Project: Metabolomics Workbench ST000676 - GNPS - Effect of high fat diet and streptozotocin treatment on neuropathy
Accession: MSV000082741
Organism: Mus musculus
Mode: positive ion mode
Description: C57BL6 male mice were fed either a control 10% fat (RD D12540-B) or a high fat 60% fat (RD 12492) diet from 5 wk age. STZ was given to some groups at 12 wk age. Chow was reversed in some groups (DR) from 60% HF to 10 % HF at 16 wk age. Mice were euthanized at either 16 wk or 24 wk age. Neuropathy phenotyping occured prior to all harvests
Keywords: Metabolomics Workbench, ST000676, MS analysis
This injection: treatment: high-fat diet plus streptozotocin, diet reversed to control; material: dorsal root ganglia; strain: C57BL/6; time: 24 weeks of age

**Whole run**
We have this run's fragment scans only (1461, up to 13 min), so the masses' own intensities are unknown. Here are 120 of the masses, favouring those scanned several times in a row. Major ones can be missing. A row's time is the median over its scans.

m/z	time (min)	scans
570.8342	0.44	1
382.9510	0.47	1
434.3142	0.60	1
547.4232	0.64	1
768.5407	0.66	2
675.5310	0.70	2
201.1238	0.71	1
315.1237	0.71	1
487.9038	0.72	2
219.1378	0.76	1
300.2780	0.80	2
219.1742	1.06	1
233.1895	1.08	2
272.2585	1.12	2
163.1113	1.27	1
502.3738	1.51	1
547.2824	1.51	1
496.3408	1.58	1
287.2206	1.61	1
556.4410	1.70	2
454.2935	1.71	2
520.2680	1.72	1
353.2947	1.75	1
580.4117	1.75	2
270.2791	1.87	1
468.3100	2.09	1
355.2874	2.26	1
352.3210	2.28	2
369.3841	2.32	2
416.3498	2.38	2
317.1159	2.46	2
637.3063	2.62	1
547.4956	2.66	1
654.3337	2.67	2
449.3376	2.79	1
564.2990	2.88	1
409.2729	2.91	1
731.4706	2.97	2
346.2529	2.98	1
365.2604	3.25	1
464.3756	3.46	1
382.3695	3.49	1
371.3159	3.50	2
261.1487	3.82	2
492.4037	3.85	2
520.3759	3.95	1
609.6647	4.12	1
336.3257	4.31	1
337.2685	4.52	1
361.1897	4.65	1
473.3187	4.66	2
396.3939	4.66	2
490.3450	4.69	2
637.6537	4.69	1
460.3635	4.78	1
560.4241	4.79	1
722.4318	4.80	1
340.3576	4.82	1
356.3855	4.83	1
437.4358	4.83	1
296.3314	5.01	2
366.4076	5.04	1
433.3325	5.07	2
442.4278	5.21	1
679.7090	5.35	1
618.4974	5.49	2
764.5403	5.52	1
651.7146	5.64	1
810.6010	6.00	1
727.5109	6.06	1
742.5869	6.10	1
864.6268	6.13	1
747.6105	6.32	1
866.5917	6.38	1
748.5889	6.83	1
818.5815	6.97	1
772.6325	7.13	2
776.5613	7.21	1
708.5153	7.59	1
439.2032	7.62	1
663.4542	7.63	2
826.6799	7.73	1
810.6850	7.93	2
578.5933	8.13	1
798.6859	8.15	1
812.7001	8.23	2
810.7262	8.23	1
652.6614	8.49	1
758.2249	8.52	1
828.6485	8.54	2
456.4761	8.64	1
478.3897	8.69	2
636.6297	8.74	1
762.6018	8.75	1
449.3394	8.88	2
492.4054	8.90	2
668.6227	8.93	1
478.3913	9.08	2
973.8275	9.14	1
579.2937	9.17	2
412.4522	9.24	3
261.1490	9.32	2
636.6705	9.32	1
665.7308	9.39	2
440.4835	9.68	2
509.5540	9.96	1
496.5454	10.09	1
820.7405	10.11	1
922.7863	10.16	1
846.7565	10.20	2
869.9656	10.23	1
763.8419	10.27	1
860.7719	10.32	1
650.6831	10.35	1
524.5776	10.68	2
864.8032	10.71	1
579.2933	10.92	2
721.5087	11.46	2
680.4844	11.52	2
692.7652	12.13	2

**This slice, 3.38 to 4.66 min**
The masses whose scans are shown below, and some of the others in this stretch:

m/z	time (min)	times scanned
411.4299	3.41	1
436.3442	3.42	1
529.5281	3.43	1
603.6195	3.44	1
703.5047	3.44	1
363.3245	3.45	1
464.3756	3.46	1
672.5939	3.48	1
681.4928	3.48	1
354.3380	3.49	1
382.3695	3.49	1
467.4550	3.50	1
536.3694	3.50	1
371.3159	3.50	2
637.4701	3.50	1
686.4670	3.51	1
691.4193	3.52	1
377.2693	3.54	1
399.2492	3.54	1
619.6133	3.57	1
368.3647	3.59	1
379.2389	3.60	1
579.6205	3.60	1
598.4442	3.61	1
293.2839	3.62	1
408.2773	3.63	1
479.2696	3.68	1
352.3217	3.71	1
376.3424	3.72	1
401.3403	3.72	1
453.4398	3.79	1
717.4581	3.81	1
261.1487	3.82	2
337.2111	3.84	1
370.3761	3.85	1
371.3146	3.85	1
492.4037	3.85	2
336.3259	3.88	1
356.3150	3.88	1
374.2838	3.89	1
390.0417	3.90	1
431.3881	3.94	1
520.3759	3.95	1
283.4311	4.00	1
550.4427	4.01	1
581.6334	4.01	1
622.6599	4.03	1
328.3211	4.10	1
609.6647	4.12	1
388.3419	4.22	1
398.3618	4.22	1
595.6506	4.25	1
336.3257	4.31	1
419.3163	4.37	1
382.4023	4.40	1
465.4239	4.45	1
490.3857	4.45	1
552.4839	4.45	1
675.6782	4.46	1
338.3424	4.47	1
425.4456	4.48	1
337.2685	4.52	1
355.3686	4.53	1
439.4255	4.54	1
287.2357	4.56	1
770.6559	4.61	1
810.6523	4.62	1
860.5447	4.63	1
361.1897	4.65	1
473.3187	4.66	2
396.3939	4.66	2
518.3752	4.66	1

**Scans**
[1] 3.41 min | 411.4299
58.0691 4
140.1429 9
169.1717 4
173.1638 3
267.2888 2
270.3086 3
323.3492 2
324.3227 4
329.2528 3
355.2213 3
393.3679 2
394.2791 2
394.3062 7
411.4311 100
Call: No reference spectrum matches. No confident formula. By mass alone: 140.1429 C9H18N+.

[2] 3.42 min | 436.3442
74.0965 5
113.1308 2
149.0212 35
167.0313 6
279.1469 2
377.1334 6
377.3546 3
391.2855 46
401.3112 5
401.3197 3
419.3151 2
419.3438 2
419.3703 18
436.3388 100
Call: The ion is C26H46NO4+. A better scan would help confirm this.

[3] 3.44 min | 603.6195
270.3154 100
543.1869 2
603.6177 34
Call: Tentative composition C40H79N2O+. Another ion of the same compound would help confirm this.
Annotated peaks: 603.6177 = C40H79N2O+ precursor; 270.3154 = C18H40N+

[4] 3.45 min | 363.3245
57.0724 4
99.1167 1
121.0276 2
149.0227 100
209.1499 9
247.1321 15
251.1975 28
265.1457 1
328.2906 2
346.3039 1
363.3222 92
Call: Tentative composition C22H44NaO2+. Another ion of the same compound would help confirm this.

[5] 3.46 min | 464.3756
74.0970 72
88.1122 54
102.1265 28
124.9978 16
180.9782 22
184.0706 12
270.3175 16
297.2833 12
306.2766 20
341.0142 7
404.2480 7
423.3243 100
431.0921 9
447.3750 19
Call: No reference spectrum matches. No confident formula. By mass alone: 88.1122 C5H14N+, 74.0970 C4H12N+.

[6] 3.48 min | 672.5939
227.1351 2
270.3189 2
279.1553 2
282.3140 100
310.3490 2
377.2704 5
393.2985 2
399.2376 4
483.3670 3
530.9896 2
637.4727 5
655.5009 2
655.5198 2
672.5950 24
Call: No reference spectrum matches. Formula candidates: C43H78NO4+ 0.25.

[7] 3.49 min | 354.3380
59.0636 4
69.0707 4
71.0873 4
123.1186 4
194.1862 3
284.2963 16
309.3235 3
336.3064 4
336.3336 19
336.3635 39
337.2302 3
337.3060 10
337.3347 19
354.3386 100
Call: Tentative composition C22H44NO2+.

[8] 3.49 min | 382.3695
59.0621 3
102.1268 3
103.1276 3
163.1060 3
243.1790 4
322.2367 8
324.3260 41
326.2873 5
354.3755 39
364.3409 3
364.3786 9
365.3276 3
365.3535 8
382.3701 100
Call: Tentative composition C24H48NO2+. A better scan would help confirm this.

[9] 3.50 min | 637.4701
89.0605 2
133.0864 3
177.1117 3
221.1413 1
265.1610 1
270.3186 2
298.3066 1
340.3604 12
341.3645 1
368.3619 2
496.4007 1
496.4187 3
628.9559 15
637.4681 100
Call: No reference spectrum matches. No confident formula. By mass alone: 133.0864 C6H13O3+, 89.0605 C4H9O2+.

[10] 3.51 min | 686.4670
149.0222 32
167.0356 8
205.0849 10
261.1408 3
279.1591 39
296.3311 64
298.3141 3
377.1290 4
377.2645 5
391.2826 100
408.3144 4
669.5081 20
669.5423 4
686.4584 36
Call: Tentative composition C40H64NO8+. Another ion of the same compound would help confirm this.
Annotated peaks: 686.4584 = C40H64NO8+ precursor; 391.2826 = C24H39O4+; 296.3311 = C20H42N+; 279.1591 = C16H23O4+; 205.0849 = C12H13O3+; 149.0222 = C8H5O3+

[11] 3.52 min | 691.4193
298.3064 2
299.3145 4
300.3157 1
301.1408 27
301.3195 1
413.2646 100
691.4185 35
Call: Ion C40H60NaO8+, likely [M+Na]+ of C40H60O8; structure open.
Ranked candidates for C40H60O8 [M+Na]+: 0.16 CCC(C)C(=O)c1c(O)c(CC=C(C)C)c(O)c(C(CCCCC(C)C)c2c(O)c(CC=C(C)C)c(O)c(C(O)C(C)CC)c2O)c1O (in silico); 0.84 something else
Annotated peaks: 691.4185 = C40H60NaO8+ precursor; 413.2646 = C24H38NaO4+; 301.1408 = C16H22NaO4+

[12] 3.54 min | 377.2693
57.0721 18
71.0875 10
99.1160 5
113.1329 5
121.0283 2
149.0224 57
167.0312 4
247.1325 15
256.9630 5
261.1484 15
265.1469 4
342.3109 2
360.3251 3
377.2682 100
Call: Ion C23H37O4+, likely [M+H]+ of C23H36O4; structure open. Class: Benzene and substituted derivatives.
Ranked candidates for C23H36O4 [M+H]+: 0.11 CCCCCCCCOC(=O)c1ccccc1C(=O)OC(C(C)C)C(C)C; 0.07 CC(C)CCCCCOC(=O)c1ccccc1C(=O)OCCCCC(C)C (in silico); 0.04 1-O-heptyl 2-O-octyl benzene-1,2-dicarboxylate, CCCCCCCCOC(=O)c1ccccc1C(=O)OCCCCCCC (in silico); 0.03 2-O-(2-ethylhexyl) 1-O-heptyl benzene-1,2-dicarboxylate, CCCCCCCOC(=O)c1ccccc1C(=O)OCC(CC)CCCC; 0.75 something else
Annotated peaks: 377.2682 = C23H37O4+ precursor; 261.1484 = C16H21O3+ (C7H16O lost); 247.1325 = C15H19O3+ (C8H18O lost); 149.0224 = C8H5O3+; 121.0283 = C7H5O2+; 113.1329 = C8H17+; 99.1160 = C7H15+

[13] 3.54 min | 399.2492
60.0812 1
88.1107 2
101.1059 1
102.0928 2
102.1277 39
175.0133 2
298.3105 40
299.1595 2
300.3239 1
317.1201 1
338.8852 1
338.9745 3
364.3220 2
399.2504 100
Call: Elutes with scan 12, and the two masses fit one molecule, C23H36O4, as [M+H]+ there and [M+Na]+ here. The ion is then C23H36NaO4+.

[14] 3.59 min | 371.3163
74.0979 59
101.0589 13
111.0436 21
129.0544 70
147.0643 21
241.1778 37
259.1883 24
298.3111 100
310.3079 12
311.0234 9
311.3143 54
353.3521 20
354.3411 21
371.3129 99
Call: Ion C22H43O4+, likely [M+H]+ of C22H42O4; structure open.

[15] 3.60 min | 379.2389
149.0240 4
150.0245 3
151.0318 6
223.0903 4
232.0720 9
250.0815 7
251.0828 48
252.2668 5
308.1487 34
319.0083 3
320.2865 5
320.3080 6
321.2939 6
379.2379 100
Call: Ion C24H31N2O2+, likely [M+H]+ of C24H30N2O2; structure open.

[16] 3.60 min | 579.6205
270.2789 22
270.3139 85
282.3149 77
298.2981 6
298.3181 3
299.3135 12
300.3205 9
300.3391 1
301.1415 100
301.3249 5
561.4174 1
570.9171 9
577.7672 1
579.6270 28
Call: Ion C38H79N2O+, likely [M+H]+ of C38H78N2O; structure open.
Ranked candidates for C38H78N2O [M+H]+: 0.14 CCCCCCCCCCCCCCCCCCNCC(=O)NCCCCCCCCCCCCCCCCCC (in silico); 0.86 something else
Annotated peaks: 282.3149 = C19H40N+; 270.3139 = C18H40N+; 270.2789 = C17H36NO+

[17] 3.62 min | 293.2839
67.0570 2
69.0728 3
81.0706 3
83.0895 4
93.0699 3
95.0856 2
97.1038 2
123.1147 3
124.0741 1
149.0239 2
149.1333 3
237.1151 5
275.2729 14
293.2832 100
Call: The ion is C20H37O+.

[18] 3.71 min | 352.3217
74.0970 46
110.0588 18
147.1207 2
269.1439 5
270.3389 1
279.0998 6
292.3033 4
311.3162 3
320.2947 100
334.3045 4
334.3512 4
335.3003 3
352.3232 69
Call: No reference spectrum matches. Formula candidates: C22H42NO2+ 0.75. If right, neutral C22H41NO2, [M+H]+. Assuming C22H42NO2+: assigned product ions: 320.2947 C21H38NO+, 74.0970 C4H12N+. Neutral losses: CH4O to 320.2947.

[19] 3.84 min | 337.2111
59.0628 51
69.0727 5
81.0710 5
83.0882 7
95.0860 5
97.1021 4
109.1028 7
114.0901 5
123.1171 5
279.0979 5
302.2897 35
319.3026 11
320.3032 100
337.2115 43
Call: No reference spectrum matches. No confident formula. By mass alone: 123.1171 C9H15+, 95.0860 C7H11+.

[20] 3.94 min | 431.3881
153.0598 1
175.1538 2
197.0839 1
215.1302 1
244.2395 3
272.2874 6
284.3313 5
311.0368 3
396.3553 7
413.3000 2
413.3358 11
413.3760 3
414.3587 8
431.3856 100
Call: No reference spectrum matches. No confident formula. Neutral losses: NH3 to 414.3587, H2O to 413.3760.

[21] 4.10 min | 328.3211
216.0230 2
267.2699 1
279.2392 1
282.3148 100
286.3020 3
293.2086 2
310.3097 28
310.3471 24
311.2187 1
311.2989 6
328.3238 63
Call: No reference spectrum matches. Formula candidates: C20H42NO2+ 0.92. If right, neutral C20H41NO2, [M+H]+. Assuming C20H42NO2+: fragments: 310.3097 C20H40NO+, 282.3148 C19H40N+. Neutral losses: H2O to 310.3097, CH2O2 to 282.3148.

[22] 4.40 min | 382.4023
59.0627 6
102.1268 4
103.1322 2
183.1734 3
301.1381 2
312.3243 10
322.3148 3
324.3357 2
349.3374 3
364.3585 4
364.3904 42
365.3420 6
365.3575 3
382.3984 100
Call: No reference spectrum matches. No confident formula. Neutral losses: H2O to 364.3904. By mass alone: 102.1268 C6H16N+.

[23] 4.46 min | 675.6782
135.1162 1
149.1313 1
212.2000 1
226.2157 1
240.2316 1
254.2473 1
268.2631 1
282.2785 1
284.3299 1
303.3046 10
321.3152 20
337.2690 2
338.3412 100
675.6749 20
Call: The ion is C44H87N2O2+. Class: Fatty Acyls.
Annotated peaks: 675.6749 = C44H87N2O2+ precursor; 338.3412 = C22H44NO+; 321.3152 = C22H41O+; 303.3046 = C22H39+

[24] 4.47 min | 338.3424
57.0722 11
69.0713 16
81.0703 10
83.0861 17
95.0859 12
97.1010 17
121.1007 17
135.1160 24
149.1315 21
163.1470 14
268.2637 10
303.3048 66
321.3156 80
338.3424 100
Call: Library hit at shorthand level: FA 22:1 amide | C22H43NO | [M+H]+. Class: fatty acid amide.
Annotated peaks: 338.3424 = C22H44NO+ precursor; 321.3156 = C22H41O+ (NH3 lost); 303.3048 = C22H39+ (H2O + NH3 lost); 268.2637 = C17H34NO+ (C5H10 lost); 163.1470 = C12H19+; 149.1315 = C11H17+; 135.1160 = C10H15+; 121.1007 = C9H13+; 97.1010 = C7H13+; 95.0859 = C7H11+; 83.0861 = C6H11+; 81.0703 = C6H9+

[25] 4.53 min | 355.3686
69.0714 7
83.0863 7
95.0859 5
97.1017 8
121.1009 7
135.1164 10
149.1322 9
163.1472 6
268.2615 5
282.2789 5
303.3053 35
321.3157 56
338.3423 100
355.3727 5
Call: Elutes with scan 24, and the two masses fit one molecule, C22H43NO, as [M+H]+ there and [M+NH4]+ here. That would make the ion C22H47N2O+.
Annotated peaks: 338.3423 = C22H44NO+ (NH3 lost); 282.2789 = C18H36NO+ (C4H11N lost); 163.1472 = C12H19+; 149.1322 = C11H17+; 135.1164 = C10H15+; 121.1009 = C9H13+; 97.1017 = C7H13+; 95.0859 = C7H11+; 83.0863 = C6H11+

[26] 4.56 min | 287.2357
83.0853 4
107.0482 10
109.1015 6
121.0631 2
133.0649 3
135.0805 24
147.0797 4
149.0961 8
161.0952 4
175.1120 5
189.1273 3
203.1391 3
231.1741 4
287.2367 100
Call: The ion is C20H31O+.
Annotated peaks: 287.2367 = C20H31O+ precursor; 231.1741 = C16H23O+ (C4H8 lost); 189.1273 = C13H17O+ (C7H14 lost); 175.1120 = C12H15O+ (C8H16 lost); 161.0952 = C11H13O+ (C9H18 lost); 149.0961 = C10H13O+ (C10H18 lost); 147.0797 = C10H11O+ (C10H20 lost); 135.0805 = C9H11O+ (C11H20 lost); 133.0649 = C9H9O+ (C11H22 lost); 109.1015 = C8H13+ (C12H18O lost); 107.0482 = C7H7O+ (C13H24 lost); 83.0853 = C6H11+

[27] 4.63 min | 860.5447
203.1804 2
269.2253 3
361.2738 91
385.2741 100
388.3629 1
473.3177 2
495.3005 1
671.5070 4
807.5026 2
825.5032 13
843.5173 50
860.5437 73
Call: Tentative composition C48H79NO10P+.
Annotated peaks: 860.5437 = C48H79NO10P+ precursor; 843.5173 = C48H76O10P+ (NH3 lost); 825.5032 = C48H74O9P+ (H2O + NH3 lost); 385.2741 = C25H37O3+; 361.2738 = C23H37O3+

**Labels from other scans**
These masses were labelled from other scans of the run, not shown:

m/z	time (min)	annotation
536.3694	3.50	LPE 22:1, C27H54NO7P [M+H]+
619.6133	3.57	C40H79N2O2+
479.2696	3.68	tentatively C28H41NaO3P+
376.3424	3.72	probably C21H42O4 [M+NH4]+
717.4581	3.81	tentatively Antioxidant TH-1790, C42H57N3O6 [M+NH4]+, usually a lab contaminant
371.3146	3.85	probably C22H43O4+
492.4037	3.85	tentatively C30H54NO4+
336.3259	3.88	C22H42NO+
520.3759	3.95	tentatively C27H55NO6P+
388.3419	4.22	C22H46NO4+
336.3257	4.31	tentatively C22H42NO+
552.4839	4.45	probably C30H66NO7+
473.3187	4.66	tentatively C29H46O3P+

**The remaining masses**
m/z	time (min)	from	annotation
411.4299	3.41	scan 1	unknown
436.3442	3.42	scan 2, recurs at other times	probably C26H46NO4+ (perhaps background, or a peak's tail)
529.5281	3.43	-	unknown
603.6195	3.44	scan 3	tentatively C40H79N2O+
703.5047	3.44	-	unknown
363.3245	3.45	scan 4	tentatively C22H44NaO2+
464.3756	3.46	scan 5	unknown
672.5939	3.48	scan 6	unknown
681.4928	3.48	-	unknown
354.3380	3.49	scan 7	tentatively C22H44NO2+
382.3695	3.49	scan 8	tentatively C24H48NO2+
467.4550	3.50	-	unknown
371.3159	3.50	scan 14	probably C22H42O4 [M+H]+
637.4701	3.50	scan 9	unknown
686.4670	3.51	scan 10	tentatively C40H64NO8+
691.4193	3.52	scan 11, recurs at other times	probably C40H60O8 [M+Na]+ (perhaps background, or a peak's tail)
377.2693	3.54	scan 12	probably C23H36O4 [M+H]+
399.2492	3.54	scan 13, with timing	probably [M+Na]+ of the molecule that gives 377.2693 (C23H36O4)
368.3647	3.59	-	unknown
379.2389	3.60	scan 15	probably C24H30N2O2 [M+H]+
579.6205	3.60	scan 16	probably C38H78N2O [M+H]+
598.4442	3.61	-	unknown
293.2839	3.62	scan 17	probably C20H37O+
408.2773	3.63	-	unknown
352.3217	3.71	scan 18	unknown
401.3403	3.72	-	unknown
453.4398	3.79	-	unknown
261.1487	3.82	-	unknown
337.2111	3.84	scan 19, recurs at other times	unknown (perhaps background, or a peak's tail)
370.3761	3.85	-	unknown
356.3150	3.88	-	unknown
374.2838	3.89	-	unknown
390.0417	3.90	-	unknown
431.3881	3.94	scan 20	unknown
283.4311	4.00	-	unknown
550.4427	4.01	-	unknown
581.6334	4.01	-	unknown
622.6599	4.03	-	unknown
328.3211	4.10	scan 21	unknown
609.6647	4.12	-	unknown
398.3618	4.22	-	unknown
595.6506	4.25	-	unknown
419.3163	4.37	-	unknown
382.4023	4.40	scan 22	unknown
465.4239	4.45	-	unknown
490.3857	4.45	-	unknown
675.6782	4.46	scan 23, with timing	probably [2M+H]+ of the molecule that gives 338.3424 (putatively FA 22:1 amide), usually a lab contaminant
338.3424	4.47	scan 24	putatively FA 22:1 amide, C22H43NO [M+H]+, usually a lab contaminant
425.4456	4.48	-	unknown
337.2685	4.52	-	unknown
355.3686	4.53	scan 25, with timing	probably [M+NH4]+ of the molecule that gives 338.3424 (putatively FA 22:1 amide), usually a lab contaminant
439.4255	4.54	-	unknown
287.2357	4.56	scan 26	C20H31O+
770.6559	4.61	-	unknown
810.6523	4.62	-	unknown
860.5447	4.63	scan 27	tentatively C48H79NO10P+
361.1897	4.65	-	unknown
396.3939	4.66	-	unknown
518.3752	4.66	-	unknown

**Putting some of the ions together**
- At 3.54 min, 2 masses probably come from one molecule, C23H36O4: 377.2693 [M+H]+ and 399.2492 [M+Na]+.
- At 4.47 min, 3 masses probably come from one molecule, putatively FA 22:1 amide (C22H43NO), usually a lab contaminant: 338.3424 [M+H]+, 355.3686 [M+NH4]+ and 675.6782 [2M+H]+.